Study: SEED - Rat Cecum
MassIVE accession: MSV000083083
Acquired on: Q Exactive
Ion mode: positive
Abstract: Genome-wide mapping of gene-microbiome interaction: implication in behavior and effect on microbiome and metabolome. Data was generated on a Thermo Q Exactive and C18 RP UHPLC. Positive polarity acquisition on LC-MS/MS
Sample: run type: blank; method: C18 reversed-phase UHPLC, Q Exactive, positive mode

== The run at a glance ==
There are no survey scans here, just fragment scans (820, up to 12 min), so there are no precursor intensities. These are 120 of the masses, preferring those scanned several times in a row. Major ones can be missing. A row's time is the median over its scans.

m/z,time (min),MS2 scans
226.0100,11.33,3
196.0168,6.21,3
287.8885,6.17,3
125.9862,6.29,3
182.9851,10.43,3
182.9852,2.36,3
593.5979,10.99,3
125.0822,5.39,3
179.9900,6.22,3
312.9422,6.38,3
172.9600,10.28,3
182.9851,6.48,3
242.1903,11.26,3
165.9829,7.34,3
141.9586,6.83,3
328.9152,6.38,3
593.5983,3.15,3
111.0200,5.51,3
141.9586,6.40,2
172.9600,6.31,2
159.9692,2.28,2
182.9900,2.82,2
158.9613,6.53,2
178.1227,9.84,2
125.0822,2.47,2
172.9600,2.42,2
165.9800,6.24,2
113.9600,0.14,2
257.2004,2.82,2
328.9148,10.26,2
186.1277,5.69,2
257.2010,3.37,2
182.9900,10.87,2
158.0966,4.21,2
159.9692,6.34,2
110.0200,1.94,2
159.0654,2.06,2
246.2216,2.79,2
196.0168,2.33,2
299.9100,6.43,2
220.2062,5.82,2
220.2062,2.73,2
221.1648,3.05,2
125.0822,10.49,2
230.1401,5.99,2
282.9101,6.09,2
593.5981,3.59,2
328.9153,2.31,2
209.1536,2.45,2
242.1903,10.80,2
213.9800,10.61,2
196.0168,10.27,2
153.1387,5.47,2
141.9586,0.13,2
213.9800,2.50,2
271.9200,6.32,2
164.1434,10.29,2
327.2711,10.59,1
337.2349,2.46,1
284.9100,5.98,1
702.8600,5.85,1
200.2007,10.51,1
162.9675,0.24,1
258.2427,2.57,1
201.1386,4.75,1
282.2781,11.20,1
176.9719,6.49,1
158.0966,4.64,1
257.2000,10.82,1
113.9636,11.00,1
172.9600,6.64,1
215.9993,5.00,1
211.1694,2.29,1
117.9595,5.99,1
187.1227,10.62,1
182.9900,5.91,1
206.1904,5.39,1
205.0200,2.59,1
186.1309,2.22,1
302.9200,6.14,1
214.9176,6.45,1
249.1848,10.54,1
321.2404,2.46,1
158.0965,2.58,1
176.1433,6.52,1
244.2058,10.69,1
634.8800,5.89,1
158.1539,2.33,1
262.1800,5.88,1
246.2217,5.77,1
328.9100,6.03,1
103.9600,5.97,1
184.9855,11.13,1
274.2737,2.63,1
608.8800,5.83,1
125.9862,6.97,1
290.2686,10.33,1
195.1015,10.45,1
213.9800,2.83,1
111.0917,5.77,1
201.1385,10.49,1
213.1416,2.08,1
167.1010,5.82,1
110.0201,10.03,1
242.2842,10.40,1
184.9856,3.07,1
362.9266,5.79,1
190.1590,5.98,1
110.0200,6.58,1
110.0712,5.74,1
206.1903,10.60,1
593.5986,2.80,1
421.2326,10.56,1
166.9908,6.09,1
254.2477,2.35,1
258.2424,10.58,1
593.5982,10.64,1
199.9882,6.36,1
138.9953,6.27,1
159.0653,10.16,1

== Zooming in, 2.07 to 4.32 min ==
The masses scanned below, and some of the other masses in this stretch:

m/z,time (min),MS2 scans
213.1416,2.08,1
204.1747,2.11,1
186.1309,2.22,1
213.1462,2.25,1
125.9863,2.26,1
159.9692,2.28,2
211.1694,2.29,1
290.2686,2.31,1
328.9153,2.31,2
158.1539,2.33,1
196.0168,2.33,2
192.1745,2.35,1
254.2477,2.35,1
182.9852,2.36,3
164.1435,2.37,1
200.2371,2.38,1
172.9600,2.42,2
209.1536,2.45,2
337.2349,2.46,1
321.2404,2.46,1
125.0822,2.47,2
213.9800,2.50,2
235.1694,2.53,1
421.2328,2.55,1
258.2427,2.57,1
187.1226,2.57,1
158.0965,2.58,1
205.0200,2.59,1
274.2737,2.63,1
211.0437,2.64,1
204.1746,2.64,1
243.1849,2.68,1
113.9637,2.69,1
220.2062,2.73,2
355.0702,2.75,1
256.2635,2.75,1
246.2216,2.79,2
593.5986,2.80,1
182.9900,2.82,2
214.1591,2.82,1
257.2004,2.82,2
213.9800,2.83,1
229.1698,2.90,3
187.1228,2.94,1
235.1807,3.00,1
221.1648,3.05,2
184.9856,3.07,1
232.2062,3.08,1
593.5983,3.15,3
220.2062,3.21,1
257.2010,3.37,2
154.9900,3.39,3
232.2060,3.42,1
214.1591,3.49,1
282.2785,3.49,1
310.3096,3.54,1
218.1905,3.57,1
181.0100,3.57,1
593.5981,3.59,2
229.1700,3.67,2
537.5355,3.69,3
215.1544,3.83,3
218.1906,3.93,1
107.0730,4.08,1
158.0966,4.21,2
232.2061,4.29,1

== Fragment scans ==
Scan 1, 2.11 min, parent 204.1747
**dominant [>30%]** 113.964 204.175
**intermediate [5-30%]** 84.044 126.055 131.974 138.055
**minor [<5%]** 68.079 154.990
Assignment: No formula scored well. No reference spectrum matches.

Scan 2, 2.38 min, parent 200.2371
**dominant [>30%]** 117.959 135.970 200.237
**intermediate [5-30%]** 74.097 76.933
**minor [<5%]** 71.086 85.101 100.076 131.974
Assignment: Tentative composition C13H30N+. Some main peaks are unassigned, so the spectrum may be mixed.

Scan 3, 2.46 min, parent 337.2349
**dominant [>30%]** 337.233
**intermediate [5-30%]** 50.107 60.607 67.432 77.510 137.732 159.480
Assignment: Tentative composition C18H34NaO4+. This scan alone may not settle the call.

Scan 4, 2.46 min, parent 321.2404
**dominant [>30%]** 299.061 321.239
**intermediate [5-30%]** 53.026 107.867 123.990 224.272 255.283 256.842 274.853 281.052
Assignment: Likely siloxane background ion.

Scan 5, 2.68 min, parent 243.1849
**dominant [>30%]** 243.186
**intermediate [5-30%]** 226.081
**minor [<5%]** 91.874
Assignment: Tentative composition C16H23N2+. Another ion of the same compound would help confirm this.

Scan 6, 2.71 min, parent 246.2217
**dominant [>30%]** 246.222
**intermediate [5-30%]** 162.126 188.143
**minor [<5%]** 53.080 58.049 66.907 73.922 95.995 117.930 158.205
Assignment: C17H28N+; most likely C17H27N as [M+H]+. No structure assigned.

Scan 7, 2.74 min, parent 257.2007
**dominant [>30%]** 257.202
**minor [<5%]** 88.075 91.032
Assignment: Tentative composition C17H25N2+. Another ion of the same compound would help confirm this.

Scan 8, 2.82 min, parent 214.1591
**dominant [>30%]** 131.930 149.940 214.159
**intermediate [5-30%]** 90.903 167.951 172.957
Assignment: Likely inorganic or metal-containing ion.

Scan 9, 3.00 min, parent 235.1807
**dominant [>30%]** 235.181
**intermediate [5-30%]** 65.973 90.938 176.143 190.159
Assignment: C14H23N2O+; most likely C14H22N2O as [M+H]+. No structure assigned.
Peaks:
m/z 176.143 C12H18N+ (loss of C2H5NO)
m/z 190.159 C13H20N+ (loss of CH3NO)
m/z 235.181 precursor

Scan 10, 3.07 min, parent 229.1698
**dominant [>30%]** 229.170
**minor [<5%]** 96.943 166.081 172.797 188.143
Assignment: Composition C15H21N2+; not identified further.

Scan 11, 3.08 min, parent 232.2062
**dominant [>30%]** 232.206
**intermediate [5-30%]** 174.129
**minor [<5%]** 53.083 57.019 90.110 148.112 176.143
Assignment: Composition C16H26N+; not identified further. This scan alone may not settle the call.
Peaks:
m/z 148.112 C10H14N+ (loss of C6H12)
m/z 174.129 C12H16N+ (loss of C4H10)
m/z 176.143 C12H18N+ (loss of C4H8)
m/z 232.206 precursor

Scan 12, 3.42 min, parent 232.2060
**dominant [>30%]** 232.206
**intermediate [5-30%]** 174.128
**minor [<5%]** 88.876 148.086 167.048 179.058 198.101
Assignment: Tentative composition C16H26N+.

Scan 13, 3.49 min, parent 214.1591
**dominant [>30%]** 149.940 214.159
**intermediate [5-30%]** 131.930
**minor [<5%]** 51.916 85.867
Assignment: Likely inorganic or metal-containing ion. This scan alone may not settle the call.

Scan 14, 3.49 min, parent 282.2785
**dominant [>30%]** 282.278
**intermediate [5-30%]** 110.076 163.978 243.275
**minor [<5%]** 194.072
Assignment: Tentative composition C18H36NO+.

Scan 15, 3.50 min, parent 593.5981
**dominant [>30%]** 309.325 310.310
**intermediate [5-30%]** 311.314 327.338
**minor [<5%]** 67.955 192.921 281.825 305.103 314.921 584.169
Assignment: Tentatively CCCCCCCCCCCCCCCCCC(=O)NCCNC(=O)CCCCCCCCCCCCCCCCC or a related isomer (C38H76N2O2, [M+H]+).
Structure candidates for C38H76N2O2 [M+H]+, most likely first:
CCCCCCCCCCCCCCCCCC(=O)NCCNC(=O)CCCCCCCCCCCCCCCCC: 49%
other: 51%
Peaks:
m/z 309.325 C20H41N2+
m/z 310.310 C20H40NO+
m/z 327.338 C20H43N2O+

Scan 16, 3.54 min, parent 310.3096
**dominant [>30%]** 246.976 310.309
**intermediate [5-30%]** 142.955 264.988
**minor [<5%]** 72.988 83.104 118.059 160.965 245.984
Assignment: Composition C20H40NO+; not identified further. May be an in-source fragment.

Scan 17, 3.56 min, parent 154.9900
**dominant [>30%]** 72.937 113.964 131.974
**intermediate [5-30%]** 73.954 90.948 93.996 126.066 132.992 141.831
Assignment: Likely inorganic or metal-containing ion.

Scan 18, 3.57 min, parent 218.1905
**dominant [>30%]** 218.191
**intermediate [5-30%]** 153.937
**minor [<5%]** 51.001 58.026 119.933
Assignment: Tentative composition C15H24N+.

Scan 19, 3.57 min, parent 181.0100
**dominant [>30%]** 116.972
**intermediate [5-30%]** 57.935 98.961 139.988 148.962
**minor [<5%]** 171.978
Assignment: Likely inorganic or metal-containing ion.

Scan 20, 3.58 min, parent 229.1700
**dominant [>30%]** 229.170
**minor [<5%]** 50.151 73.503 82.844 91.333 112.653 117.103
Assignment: Tentative composition C15H21N2+. Another ion of the same compound would help confirm this.

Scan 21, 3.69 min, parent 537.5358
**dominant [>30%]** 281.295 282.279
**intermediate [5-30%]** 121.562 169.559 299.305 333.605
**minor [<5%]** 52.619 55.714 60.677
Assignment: C34H69N2O2+; most likely C34H68N2O2 as [M+H]+. No structure assigned.
Structure candidates for C34H68N2O2 [M+H]+, most likely first:
N-[2-(hexadecanoylamino)ethyl]hexadecanamide, CCCCCCCCCCCCCCCC(=O)NCCNC(=O)CCCCCCCCCCCCCCC: 57%
2-hexyl-N-[2-(2-hexyldecanoylamino)ethyl]decanamide, CCCCCCCCC(CCCCCC)C(=O)NCCNC(=O)C(CCCCCC)CCCCCCCC: 4%
other: 39%
Peaks:
m/z 281.295 C18H37N2+
m/z 282.279 C18H36NO+
m/z 299.305 C18H39N2O+

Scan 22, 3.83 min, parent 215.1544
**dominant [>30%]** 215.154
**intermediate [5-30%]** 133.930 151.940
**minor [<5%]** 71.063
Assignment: Tentative composition C14H19N2+. Another ion of the same compound would help confirm this.

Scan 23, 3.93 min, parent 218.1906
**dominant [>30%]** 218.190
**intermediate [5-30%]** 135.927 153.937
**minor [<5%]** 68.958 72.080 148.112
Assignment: Tentative composition C15H24N+.

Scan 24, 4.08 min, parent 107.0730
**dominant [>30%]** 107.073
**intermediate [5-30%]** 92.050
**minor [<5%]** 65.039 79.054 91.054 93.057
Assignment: No formula scored well. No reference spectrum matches.

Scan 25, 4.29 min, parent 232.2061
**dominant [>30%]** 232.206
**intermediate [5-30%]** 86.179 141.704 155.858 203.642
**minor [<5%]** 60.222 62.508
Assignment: Tentative composition C16H26N+. This scan alone may not settle the call.

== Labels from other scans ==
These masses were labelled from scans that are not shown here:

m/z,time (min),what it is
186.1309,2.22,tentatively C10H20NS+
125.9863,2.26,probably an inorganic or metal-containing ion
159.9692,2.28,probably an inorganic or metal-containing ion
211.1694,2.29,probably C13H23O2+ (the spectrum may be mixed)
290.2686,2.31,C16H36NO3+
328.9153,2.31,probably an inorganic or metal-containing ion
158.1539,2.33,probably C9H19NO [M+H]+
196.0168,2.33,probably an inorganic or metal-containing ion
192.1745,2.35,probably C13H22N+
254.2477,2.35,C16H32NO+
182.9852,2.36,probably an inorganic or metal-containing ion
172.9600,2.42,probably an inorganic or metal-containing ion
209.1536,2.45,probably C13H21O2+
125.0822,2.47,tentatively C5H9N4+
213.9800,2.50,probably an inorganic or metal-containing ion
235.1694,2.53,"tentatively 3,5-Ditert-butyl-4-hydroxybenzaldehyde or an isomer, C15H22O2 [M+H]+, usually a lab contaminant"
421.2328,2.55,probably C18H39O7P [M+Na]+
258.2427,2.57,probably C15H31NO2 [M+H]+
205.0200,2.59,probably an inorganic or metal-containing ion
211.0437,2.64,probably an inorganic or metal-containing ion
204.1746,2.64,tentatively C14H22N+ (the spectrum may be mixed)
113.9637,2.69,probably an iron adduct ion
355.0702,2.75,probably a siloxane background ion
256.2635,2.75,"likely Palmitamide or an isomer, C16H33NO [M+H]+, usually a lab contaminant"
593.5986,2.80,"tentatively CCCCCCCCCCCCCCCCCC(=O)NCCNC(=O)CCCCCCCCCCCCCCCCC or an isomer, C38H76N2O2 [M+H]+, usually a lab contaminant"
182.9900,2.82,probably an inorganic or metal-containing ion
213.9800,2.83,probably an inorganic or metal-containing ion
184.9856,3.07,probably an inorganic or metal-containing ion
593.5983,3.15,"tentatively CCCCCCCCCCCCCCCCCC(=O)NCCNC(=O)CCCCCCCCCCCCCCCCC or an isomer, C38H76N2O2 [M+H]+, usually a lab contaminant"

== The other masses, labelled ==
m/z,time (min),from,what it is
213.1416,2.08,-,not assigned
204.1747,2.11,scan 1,not assigned
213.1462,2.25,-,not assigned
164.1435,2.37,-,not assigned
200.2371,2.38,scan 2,tentatively C13H30N+ (the spectrum may be mixed)
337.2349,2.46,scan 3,tentatively C18H34NaO4+
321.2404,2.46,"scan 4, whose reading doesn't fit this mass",not assigned
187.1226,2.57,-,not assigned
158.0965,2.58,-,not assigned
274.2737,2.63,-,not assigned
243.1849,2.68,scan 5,tentatively C16H23N2+
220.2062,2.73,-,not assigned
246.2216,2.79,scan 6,probably C17H27N [M+H]+
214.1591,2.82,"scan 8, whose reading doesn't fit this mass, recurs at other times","not assigned (perhaps background, or a peak's tail)"
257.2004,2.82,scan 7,tentatively C17H25N2+
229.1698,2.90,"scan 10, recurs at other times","probably C15H21N2+ (perhaps background, or a peak's tail)"
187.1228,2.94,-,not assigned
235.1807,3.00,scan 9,probably C14H22N2O [M+H]+
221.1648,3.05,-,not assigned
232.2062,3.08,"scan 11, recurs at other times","probably C16H26N+ (perhaps background, or a peak's tail)"
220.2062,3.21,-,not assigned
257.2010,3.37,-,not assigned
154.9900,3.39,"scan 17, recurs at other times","probably an inorganic or metal-containing ion (perhaps background, or a peak's tail)"
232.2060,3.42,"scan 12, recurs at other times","tentatively C16H26N+ (perhaps background, or a peak's tail)"
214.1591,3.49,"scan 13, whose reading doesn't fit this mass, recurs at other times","not assigned (perhaps background, or a peak's tail)"
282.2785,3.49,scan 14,tentatively C18H36NO+
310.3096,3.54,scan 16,probably C20H40NO+
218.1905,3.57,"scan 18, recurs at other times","tentatively C15H24N+ (perhaps background, or a peak's tail)"
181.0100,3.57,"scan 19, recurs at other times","probably an inorganic or metal-containing ion (perhaps background, or a peak's tail)"
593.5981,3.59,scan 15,"tentatively CCCCCCCCCCCCCCCCCC(=O)NCCNC(=O)CCCCCCCCCCCCCCCCC or an isomer, C38H76N2O2 [M+H]+, usually a lab contaminant"
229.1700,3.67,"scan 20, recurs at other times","tentatively C15H21N2+ (perhaps background, or a peak's tail)"
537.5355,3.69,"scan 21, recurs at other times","probably C34H68N2O2 [M+H]+ (perhaps background, or a peak's tail)"
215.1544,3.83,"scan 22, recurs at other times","tentatively C14H19N2+ (perhaps background, or a peak's tail)"
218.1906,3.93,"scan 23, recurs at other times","tentatively C15H24N+ (perhaps background, or a peak's tail)"
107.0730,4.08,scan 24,not assigned
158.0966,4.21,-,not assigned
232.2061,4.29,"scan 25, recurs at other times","tentatively C16H26N+ (perhaps background, or a peak's tail)"